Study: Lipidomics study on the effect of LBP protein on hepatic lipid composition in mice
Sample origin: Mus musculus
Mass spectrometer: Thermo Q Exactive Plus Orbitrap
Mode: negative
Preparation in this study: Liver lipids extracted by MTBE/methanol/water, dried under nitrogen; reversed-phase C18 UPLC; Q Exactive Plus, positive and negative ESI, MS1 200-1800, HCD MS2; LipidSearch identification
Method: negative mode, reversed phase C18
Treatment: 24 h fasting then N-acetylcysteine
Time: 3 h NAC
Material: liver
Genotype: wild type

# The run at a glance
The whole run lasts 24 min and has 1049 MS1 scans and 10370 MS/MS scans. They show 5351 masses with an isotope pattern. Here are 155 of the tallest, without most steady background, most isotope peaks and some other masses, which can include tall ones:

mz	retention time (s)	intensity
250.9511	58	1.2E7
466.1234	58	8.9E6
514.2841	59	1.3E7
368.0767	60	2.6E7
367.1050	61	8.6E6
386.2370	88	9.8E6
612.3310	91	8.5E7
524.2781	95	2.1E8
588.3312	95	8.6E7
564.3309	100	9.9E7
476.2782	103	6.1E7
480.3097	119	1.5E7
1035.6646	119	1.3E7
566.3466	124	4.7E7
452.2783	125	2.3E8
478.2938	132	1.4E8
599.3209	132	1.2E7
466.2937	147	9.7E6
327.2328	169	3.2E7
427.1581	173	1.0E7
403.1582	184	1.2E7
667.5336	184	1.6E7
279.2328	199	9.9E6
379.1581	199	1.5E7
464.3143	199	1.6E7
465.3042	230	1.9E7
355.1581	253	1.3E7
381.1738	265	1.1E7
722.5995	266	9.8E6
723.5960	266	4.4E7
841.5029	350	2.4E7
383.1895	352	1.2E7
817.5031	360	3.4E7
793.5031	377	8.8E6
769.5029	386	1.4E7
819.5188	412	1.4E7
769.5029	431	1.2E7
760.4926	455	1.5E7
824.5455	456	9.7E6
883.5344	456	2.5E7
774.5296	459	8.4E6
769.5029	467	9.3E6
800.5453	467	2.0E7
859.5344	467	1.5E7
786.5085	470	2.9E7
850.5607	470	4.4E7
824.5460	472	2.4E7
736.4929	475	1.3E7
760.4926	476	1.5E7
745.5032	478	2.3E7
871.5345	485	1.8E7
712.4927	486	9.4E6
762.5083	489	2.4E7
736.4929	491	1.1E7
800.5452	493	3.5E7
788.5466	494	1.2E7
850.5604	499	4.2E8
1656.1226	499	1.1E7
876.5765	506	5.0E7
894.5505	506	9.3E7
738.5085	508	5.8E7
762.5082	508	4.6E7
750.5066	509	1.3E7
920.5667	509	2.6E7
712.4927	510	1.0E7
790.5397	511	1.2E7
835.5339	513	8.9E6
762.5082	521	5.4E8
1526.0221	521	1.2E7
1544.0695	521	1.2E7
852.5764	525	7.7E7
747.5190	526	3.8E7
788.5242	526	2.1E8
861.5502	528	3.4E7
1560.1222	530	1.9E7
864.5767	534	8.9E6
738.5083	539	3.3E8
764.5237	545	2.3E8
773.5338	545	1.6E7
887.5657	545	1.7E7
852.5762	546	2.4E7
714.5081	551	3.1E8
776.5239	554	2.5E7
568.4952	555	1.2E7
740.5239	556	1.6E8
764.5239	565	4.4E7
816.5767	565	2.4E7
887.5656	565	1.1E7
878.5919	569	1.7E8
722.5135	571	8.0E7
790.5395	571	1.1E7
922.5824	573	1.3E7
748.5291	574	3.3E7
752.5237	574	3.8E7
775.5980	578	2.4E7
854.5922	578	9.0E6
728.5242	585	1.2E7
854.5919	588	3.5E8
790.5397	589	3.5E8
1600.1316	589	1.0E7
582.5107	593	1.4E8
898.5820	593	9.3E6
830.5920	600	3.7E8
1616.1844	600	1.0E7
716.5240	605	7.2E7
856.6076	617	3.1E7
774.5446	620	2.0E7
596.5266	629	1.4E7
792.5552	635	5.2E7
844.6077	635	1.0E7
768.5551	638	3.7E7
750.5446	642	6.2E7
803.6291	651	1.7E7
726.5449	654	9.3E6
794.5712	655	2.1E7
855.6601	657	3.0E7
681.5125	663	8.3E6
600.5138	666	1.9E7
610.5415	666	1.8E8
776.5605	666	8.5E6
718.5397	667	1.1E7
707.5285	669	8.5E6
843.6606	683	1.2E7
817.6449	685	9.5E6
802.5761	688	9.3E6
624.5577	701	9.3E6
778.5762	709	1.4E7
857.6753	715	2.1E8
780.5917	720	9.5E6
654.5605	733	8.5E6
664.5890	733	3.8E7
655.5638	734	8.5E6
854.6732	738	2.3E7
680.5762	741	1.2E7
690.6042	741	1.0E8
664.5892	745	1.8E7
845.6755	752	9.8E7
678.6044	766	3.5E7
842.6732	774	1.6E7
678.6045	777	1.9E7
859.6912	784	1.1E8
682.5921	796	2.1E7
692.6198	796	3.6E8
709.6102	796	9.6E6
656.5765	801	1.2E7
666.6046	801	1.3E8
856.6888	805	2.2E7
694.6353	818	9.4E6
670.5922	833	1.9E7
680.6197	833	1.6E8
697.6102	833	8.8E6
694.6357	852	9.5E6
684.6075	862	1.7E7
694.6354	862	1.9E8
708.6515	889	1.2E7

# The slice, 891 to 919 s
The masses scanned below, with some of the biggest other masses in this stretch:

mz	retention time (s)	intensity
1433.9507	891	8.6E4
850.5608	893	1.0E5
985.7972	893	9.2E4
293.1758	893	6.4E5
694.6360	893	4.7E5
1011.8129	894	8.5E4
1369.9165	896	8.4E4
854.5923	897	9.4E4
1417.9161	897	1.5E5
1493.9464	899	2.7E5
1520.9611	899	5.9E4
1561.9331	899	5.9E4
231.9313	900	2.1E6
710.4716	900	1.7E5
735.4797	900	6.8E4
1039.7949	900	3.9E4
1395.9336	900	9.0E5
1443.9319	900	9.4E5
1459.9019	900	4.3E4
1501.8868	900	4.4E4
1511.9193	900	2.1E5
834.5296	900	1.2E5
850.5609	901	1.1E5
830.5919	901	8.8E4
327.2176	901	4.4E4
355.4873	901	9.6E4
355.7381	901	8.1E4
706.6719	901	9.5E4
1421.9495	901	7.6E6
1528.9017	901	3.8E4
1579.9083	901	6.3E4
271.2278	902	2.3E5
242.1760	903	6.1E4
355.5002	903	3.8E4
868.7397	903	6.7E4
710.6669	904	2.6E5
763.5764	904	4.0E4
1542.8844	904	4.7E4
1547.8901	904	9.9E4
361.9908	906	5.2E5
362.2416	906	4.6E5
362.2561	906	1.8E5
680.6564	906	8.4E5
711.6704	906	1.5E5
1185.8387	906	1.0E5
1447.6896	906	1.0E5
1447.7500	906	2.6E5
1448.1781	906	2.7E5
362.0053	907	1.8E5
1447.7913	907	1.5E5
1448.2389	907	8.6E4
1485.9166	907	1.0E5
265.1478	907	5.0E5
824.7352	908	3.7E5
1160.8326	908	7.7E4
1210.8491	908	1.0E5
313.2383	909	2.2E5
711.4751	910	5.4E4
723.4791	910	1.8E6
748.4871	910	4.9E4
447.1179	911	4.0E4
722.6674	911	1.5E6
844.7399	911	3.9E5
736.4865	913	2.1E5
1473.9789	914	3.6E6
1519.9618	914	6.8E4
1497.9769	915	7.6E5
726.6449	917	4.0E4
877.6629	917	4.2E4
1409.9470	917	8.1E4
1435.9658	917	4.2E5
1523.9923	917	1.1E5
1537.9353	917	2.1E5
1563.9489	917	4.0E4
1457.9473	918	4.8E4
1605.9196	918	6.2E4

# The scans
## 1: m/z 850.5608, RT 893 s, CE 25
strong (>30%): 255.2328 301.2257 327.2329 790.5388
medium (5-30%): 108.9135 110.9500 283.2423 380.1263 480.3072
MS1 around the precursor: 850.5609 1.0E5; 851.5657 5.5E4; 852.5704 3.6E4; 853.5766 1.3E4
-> Lipid: PC 16:0_22:6 (C46H80NO8P, [M+HCOO]-).
Annotated peaks:
- 255.2328 C16H31O2-
- 283.2423 C21H31-
- 327.2329 C22H31O2-
- 380.1263 C18H23NO6P-
- 790.5388 C45H77NO8P- (loss of C2H4O2)

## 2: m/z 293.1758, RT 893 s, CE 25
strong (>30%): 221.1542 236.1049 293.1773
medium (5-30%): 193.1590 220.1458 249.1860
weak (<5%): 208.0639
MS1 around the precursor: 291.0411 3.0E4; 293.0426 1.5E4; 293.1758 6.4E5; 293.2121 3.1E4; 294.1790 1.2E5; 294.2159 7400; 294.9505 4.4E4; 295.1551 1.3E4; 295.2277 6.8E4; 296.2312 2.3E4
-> Likely formula C17H26O4 ([M-H]-, ion C17H25O4-).
Structure candidates for C17H26O4 [M-H]-, most likely first:
- CC(C)(C)C1=CC(O)(CCC(=O)O)C=C(C(C)(C)C)C1=O, p=0.36
- CCOC(=O)C1=CC(O)(C(C)(C)C)C(=O)C(C(C)(C)C)=C1, p=0.04
- (3,5-ditert-butyl-4-hydroxyphenyl) 3-hydroxypropanoate, CC(C)(C)c1cc(OC(=O)CCO)cc(C(C)(C)C)c1O, p=0.04
- something else, p=0.56
Annotated peaks:
- 193.1590 C13H21O- (loss of C4H4O3)
- 220.1458 C14H20O2-•
- 221.1542 C14H21O2- (loss of C3H4O2)
- 236.1049 C13H16O4-•
- 249.1860 C16H25O2- (loss of CO2)
- 293.1773 C17H25O4- precursor

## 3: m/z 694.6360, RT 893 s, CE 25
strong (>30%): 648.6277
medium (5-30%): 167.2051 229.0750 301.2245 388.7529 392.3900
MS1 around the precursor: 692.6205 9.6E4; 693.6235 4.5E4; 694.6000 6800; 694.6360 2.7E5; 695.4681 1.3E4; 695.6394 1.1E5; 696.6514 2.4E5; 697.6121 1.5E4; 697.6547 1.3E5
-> Composition C43H84NO5-; not identified further. Likely class: Sphingolipids.
Annotated peaks:
- 392.3900 C26H50NO-
- 648.6277 C42H82NO3- (loss of CH2O2)

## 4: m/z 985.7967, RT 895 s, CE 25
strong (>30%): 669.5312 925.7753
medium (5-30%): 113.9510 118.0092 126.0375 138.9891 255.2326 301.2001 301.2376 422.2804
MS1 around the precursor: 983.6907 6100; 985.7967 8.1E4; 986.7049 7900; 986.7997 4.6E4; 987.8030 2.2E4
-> Likely formula C55H109N2O7P ([M+HCOO]-, ion C56H110N2O9P-). Likely class: Sphingolipids. A better scan would help confirm this.
Structure candidates for C55H109N2O7P [M+HCOO]-, most likely first:
- CCCCCCCCCCCC=CC(OC(=O)CCCCCCCCCCCCCCC)C(COP(=O)([O-])OCC[N+](C)(C)C)NC(=O)CCCCCCCCCCCCCCCCC, p=0.08
- CCCCCCCCCCCCCC=CC(OC(=O)CCCCCCCCCCCCCCC)C(COP(=O)([O-])OCC[N+](C)(C)C)NC(=O)CCCCCCCCCCCCCCC, p=0.08
- something else, p=0.84
Annotated peaks:
- 255.2326 C16H31O2-
- 301.2376 C17H33O4-
- 925.7753 C54H106N2O7P- (loss of C2H4O2)

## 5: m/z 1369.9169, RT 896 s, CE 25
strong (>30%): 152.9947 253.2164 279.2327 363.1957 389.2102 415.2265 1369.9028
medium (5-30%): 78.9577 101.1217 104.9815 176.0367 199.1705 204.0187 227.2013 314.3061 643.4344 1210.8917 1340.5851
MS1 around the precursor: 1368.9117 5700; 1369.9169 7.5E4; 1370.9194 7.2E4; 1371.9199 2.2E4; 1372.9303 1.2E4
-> Tentative composition C75H135O17P2-. Likely class: Glycerophospholipids.
Annotated peaks:
- 199.1705 C12H23O2-
- 204.0187 C7H9O5P-•
- 227.2013 C14H27O2-
- 253.2164 C16H29O2-
- 279.2327 C18H31O2-
- 363.1957 C24H27O3-
- 389.2102 C19H34O6P-
- 415.2265 C28H31O3-
- 1369.9028 C75H135O17P2- precursor

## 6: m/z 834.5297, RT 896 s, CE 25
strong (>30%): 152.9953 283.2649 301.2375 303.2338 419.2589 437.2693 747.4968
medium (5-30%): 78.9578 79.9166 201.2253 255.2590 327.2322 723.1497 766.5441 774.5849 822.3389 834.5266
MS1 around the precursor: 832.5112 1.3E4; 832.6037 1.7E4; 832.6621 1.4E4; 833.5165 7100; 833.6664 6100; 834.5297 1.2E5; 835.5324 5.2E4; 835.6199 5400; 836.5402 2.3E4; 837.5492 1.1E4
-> Lipid: PS 18:0_22:6 (C46H78NO10P, [M-H]-).
Annotated peaks:
- 152.9953 C3H6O5P-
- 283.2649 C18H35O2-
- 301.2375 C17H33O4-
- 327.2322 C22H31O2-
- 419.2589 C28H35O3-
- 437.2693 C28H37O4-
- 747.4968 C43H72O8P- (loss of C3H5NO2)
- 834.5266 C46H77NO10P- precursor

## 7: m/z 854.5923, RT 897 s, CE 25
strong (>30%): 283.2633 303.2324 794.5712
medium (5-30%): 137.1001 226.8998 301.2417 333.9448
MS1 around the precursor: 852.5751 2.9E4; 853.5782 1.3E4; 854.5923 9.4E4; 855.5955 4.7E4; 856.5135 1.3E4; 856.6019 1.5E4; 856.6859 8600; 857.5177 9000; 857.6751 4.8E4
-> phosphatidylcholine; PC 18:0_20:4; C46H84NO8P; [M+HCOO]-.
Annotated peaks:
- 283.2633 C18H35O2-
- 301.2417 C20H31NO-•
- 303.2324 C20H31O2-
- 794.5712 C45H81NO8P- (loss of C2H4O2)

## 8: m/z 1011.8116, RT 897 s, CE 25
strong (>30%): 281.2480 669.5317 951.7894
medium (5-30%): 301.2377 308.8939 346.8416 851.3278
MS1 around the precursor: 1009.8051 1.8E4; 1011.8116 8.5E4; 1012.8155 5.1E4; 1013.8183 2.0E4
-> Tentative composition C58H112N2O9P-.
Structure candidates for C57H111N2O7P [M+HCOO]-, most likely first:
- CCCCCCC=CCCCCCCCCCC(=O)OC(C=CCCCCCCCCCCCCC)C(COP(=O)([O-])OCC[N+](C)(C)C)NC(=O)CCCCCCCCCCCCCCC, p=0.16
- CCCCCCC=CCCCCCCCCCC(=O)OC(C=CCCCCCCCCCCC)C(COP(=O)([O-])OCC[N+](C)(C)C)NC(=O)CCCCCCCCCCCCCCCCC, p=0.08
- something else, p=0.76
Annotated peaks:
- 281.2480 C18H33O2-
- 301.2377 C17H33O4-
- 951.7894 C56H108N2O7P- (loss of C2H4O2)

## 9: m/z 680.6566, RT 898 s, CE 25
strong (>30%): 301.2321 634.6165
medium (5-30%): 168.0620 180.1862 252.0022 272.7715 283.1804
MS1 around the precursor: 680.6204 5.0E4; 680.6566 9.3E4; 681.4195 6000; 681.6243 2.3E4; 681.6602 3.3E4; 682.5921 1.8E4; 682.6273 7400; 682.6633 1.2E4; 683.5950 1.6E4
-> Tentative composition C43H86NO4-. A better scan would help confirm this. Some main peaks are unassigned, so the spectrum may be mixed.

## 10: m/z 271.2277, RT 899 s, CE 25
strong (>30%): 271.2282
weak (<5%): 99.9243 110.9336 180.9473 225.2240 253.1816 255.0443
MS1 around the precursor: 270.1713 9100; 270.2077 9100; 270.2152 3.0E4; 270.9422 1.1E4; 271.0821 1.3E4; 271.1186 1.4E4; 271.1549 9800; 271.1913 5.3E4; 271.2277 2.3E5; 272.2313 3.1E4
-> Tentative composition C16H31O3-.

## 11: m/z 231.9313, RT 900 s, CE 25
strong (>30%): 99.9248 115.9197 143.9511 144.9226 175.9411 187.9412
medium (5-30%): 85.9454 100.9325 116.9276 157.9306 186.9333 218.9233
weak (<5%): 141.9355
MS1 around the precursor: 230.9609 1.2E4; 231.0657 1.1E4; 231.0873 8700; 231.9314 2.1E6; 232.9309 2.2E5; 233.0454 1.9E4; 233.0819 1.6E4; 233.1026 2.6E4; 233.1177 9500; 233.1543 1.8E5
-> Likely inorganic or metal-containing ion.

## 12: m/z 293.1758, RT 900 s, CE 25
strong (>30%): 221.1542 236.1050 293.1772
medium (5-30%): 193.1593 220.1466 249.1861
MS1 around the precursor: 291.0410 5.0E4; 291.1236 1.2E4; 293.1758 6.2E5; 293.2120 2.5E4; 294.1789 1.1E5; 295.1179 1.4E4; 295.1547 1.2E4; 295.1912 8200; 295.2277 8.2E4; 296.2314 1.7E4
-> Composition C17H25O4-; not identified further.
Annotated peaks:
- 193.1593 C13H21O- (loss of C4H4O3)
- 220.1466 C14H20O2-•
- 221.1542 C14H21O2- (loss of C3H4O2)
- 236.1050 C13H16O4-•
- 249.1861 C16H25O2- (loss of CO2)
- 293.1772 C17H25O4- precursor

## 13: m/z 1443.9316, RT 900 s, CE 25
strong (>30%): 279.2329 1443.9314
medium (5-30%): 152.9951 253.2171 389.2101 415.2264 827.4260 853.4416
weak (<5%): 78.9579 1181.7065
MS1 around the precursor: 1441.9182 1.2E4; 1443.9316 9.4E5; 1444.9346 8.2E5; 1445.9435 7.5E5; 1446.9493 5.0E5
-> Tentative composition C79H138NaO17P2-. Likely class: Glycerophospholipids. This ion alone may not settle the call.
Annotated peaks:
- 253.2171 C16H29O2-
- 279.2329 C18H31O2-
- 415.2264 C28H31O3-
- 1181.7065 C63H107O16P2-
- 1443.9314 C79H138NaO17P2- precursor

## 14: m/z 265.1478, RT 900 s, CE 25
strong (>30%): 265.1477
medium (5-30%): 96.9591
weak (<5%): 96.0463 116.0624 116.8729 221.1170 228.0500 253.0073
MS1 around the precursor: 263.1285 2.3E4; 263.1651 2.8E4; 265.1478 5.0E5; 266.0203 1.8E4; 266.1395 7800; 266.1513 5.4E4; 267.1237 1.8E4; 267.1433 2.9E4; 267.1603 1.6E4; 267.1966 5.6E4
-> Likely inorganic or metal-containing ion. A better scan would help confirm this.

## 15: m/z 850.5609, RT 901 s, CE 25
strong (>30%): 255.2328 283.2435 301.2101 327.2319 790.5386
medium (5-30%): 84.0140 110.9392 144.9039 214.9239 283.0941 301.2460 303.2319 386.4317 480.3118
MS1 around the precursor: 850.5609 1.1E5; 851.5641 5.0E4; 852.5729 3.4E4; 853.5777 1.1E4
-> Level 3: PC 16:0_22:6 | C46H80NO8P | [M+HCOO]-.
Annotated peaks:
- 255.2328 C16H31O2-
- 283.0941 C10H20O7P-
- 283.2435 C21H31-
- 303.2319 C20H31O2-
- 327.2319 C22H31O2-
- 480.3118 C30H42NO4-
- 790.5386 C45H77NO8P- (loss of C2H4O2)

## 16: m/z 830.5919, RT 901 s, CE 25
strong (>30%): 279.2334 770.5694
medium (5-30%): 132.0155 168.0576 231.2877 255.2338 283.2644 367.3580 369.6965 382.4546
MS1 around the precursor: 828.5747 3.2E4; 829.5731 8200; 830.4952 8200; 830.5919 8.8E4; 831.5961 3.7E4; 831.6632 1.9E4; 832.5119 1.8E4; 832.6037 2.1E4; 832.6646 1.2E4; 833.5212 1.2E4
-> Lipid: PC 18:0_18:2 (C44H84NO8P, [M+HCOO]-).
Annotated peaks:
- 279.2334 C18H31O2-
- 283.2644 C18H35O2-
- 367.3580 C24H47O2-
- 770.5694 C43H81NO8P- (loss of C2H4O2)

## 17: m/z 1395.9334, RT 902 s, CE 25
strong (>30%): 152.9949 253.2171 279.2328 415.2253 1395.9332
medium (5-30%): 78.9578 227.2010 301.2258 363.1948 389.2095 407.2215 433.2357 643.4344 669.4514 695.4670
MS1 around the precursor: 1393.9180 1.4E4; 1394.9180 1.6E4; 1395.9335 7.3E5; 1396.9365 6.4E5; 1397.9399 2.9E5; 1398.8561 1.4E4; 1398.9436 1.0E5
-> Tentative composition C77H137O17P2-.
Annotated peaks:
- 152.9949 C3H6O5P-
- 227.2010 C14H27O2-
- 253.2171 C16H29O2-
- 279.2328 C18H31O2-
- 363.1948 C17H32O6P-
- 389.2095 C19H34O6P-
- 407.2215 C26H31O4-
- 415.2253 C21H36O6P-
- 433.2357 C21H38O7P-
- 1395.9332 C77H137O17P2- precursor

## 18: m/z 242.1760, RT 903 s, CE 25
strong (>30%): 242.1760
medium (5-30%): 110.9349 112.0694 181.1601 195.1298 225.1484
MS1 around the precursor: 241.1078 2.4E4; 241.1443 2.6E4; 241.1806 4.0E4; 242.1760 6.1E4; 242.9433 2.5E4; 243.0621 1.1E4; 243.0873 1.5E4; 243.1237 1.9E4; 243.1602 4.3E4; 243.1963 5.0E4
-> Tentative composition C13H24NO3-.

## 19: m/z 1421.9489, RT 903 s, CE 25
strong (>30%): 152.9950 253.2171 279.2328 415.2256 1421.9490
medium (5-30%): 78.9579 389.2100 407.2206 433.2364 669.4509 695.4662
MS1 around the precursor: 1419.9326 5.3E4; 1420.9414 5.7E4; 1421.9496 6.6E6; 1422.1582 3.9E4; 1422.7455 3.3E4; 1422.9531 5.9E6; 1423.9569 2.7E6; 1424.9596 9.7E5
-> Likely formula C79H140O17P2 ([M-H]-, ion C79H139O17P2-). Likely class: Glycerophospholipids.
Annotated peaks:
- 152.9950 C3H6O5P-
- 253.2171 C16H29O2-
- 279.2328 C18H31O2-
- 389.2100 C19H34O6P-
- 407.2206 C19H36O7P-
- 415.2256 C21H36O6P-
- 433.2364 C21H38O7P-
- 1421.9490 C79H139O17P2- precursor

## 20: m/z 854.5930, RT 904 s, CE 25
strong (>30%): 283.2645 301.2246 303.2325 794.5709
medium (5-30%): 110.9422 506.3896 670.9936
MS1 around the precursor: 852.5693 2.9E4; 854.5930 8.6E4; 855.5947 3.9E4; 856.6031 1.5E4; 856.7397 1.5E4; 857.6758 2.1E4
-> phosphatidylcholine; PC 18:0_20:4; C46H84NO8P; [M+HCOO]-.
Annotated peaks:
- 283.2645 C18H35O2-
- 303.2325 C20H31O2-
- 506.3896 C31H55O3P-•
- 794.5709 C45H81NO8P- (loss of C2H4O2)

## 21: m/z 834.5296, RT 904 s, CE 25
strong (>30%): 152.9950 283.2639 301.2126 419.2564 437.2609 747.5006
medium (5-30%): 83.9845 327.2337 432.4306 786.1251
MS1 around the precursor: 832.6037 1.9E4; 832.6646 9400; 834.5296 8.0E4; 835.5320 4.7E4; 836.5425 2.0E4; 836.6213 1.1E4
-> Level 3: PS 18:0_22:6 | C46H78NO10P | [M-H]-.
Annotated peaks:
- 83.9845 C3O3-•
- 152.9950 C3H6O5P-
- 283.2639 C18H35O2-
- 419.2564 C21H40O6P-

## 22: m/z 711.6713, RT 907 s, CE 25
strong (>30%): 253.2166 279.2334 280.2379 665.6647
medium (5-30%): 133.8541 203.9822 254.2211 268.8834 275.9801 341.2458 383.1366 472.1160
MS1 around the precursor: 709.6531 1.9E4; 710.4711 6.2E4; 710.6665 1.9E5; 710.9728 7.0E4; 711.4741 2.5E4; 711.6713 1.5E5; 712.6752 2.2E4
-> Composition C44H88NO5-; not identified further. What was isolated is the M+1 isotope of that ion.

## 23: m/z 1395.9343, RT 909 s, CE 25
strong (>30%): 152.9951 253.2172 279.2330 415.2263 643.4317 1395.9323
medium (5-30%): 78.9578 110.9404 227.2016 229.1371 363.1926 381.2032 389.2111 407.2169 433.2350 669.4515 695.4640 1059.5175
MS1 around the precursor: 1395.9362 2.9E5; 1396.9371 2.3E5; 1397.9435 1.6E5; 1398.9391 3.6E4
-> Tentative composition C77H137O17P2-.
Annotated peaks:
- 110.9404 HO3P2-
- 152.9951 C3H6O5P-
- 227.2016 C14H27O2-
- 253.2172 C16H29O2-
- 279.2330 C18H31O2-
- 389.2111 C26H29O3-
- 415.2263 C21H36O6P-
- 433.2350 C21H38O7P-
- 1395.9323 C77H137O17P2- precursor

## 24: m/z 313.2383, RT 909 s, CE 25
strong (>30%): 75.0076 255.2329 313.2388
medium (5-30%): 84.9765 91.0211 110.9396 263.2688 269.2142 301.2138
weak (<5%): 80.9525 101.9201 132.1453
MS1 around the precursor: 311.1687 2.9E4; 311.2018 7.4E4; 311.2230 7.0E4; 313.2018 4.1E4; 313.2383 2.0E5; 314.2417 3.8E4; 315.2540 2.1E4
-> Composition C18H33O4-; not identified further. A better scan would help confirm this.

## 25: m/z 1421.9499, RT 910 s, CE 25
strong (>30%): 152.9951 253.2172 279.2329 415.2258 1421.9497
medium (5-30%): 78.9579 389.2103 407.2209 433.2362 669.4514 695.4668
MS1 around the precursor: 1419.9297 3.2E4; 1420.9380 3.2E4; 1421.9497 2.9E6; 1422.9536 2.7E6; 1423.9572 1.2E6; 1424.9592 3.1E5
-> Likely formula C79H140O17P2 ([M-H]-, ion C79H139O17P2-). Likely class: Glycerophospholipids.
Annotated peaks:
- 152.9951 C3H6O5P-
- 253.2172 C16H29O2-
- 279.2329 C18H31O2-
- 389.2103 C19H34O6P-
- 407.2209 C19H36O7P-
- 415.2258 C21H36O6P-
- 433.2362 C21H38O7P-
- 1421.9497 C79H139O17P2- precursor

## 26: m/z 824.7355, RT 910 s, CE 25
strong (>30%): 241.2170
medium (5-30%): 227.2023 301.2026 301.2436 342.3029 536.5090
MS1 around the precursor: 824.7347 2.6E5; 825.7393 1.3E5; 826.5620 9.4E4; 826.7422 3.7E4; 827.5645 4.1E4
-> Likely formula C49H97NO5 ([M+HCOO]-, ion C50H98NO7-). Likely class: Fatty Acyls.
Structure candidates for C49H97NO5 [M+HCOO]-, most likely first:
- CCCCCCCCCCCCCCCC(O)C(CO)NC(=O)CC(CCCCCCCCCCCCC)OC(=O)CCCCCCCCCCCCCC, p=0.19
- CCCCCCCCCCCCCCCCC(O)C(CO)NC(=O)CC(CCCCCCCCCCCC)OC(=O)CCCCCCCCCCCCCC, p=0.13
- CCCCCCCCCCCCCCCC(CC(=O)NC(CO)C(O)CCCCCCCCCCCCC)OC(=O)CCCCCCCCCCCCCC, p=0.10
- CCCCCCCCCCCCCCCCC(CC(=O)NC(CO)C(O)CCCCCCCCCCCC)OC(=O)CCCCCCCCCCCCCC, p=0.05
- CCCCCCCCCCCCCCCCCC(O)C(CO)NC(=O)CC(CCCCCCCCCCC)OC(=O)CCCCCCCCCCCCCC, p=0.04
- something else, p=0.49
Annotated peaks:
- 227.2023 C14H27O2-
- 241.2170 C15H29O2-
- 301.2026 C16H29O5-

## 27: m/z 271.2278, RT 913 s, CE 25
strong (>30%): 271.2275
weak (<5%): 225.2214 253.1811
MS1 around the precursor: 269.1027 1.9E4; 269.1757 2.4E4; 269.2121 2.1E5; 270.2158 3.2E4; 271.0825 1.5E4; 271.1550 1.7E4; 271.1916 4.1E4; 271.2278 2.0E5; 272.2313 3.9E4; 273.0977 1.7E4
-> Composition C16H31O3-; not identified further. A better scan would help confirm this.
Annotated peaks:
- 225.2214 C15H29O- (loss of CH2O2)
- 271.2275 C16H31O3- precursor

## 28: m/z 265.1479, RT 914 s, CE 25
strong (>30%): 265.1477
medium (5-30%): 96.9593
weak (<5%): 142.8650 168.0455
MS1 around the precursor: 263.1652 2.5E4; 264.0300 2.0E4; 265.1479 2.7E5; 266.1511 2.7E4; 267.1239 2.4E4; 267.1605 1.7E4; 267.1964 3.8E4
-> Tentative composition C12H25O4S-.
Annotated peaks:
- 96.9593 HO4S- (loss of C12H24)
- 265.1477 C12H25O4S- precursor

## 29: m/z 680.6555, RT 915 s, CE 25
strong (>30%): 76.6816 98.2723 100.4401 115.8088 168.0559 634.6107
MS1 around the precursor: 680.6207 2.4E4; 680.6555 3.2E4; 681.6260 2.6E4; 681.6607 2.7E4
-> Tentative composition C43H86NO4-. A better scan would help confirm this. Some main peaks are unassigned, so the spectrum may be mixed.

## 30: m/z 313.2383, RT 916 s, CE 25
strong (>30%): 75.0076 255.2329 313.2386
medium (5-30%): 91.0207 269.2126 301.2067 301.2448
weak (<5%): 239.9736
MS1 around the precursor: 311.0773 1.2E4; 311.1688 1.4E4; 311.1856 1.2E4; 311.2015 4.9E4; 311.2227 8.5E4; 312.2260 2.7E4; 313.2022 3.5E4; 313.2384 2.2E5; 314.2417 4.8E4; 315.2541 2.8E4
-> Likely formula C18H34O4 ([M-H]-, ion C18H33O4-).

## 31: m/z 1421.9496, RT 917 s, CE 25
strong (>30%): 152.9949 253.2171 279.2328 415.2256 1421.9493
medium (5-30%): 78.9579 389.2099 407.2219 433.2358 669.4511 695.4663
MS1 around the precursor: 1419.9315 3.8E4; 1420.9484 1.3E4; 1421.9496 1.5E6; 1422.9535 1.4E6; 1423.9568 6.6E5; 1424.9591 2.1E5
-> Likely formula C79H140O17P2 ([M-H]-, ion C79H139O17P2-). Likely class: Glycerophospholipids.
Annotated peaks:
- 152.9949 C3H6O5P-
- 253.2171 C16H29O2-
- 279.2328 C18H31O2-
- 389.2099 C19H34O6P-
- 407.2219 C26H31O4-
- 415.2256 C21H36O6P-
- 433.2358 C21H38O7P-
- 1421.9493 C79H139O17P2- precursor

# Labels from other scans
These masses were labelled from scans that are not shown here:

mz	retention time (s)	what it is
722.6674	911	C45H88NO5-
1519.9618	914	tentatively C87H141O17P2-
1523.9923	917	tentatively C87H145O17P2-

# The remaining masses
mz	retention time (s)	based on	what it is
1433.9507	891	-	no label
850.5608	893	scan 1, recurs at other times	PC 16:0_22:6, C46H80NO8P [M+HCOO]- (perhaps background, or a peak's tail)
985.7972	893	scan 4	probably C55H109N2O7P [M+HCOO]-
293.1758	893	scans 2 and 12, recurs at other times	probably C17H26O4 [M-H]- (perhaps background, or a peak's tail)
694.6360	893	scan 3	C43H84NO5-
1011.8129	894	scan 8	tentatively C58H112N2O9P-
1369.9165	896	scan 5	tentatively C75H135O17P2-
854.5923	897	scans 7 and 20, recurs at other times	PC 18:0_20:4, C46H84NO8P [M+HCOO]- (perhaps background, or a peak's tail)
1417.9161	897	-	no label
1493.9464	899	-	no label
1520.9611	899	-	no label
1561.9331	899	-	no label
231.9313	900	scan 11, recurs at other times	probably an inorganic or metal-containing ion (perhaps background, or a peak's tail)
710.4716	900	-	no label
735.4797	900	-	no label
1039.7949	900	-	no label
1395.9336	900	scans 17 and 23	tentatively C77H137O17P2-
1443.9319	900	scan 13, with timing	probably [M+Na-2H]- of the molecule that gives 1421.9495 (C79H140O17P2)
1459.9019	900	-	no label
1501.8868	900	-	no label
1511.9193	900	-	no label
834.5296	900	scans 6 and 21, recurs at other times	PS 18:0_22:6, C46H78NO10P [M-H]- (perhaps background, or a peak's tail)
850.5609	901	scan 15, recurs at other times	PC 16:0_22:6, C46H80NO8P [M+HCOO]- (perhaps background, or a peak's tail)
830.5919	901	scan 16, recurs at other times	PC 18:0_18:2, C44H84NO8P [M+HCOO]- (perhaps background, or a peak's tail)
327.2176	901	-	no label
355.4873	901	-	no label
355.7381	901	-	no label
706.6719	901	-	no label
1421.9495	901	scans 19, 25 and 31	probably C79H140O17P2 [M-H]-
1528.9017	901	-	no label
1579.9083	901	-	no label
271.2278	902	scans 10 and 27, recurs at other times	tentatively C16H31O3- (perhaps background, or a peak's tail)
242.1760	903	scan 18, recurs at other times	tentatively C13H24NO3- (perhaps background, or a peak's tail)
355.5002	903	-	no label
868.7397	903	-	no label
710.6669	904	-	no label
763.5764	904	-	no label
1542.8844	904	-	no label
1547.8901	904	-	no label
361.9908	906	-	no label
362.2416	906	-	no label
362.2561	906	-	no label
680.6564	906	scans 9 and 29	tentatively C43H86NO4- (the spectrum may be mixed)
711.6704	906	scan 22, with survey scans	probably an isotope peak of 710.6669
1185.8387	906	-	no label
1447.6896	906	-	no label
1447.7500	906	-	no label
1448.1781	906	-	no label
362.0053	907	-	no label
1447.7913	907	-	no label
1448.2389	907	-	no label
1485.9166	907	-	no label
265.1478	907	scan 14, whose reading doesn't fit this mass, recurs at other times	no label (perhaps background, or a peak's tail)
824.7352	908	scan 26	probably C49H97NO5 [M+HCOO]-
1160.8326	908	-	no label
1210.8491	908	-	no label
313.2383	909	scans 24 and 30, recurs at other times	probably C18H34O4 [M-H]- (perhaps background, or a peak's tail)
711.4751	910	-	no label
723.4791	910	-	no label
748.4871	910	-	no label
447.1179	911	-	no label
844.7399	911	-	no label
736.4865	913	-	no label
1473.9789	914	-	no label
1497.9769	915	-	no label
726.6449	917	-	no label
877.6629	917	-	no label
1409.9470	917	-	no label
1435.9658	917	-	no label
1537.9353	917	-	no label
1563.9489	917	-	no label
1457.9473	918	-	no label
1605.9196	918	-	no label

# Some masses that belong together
- At 901 s, 2 masses probably come from one molecule, C79H140O17P2: 1421.9495 [M-H]- and 1443.9319 [M+Na-2H]-.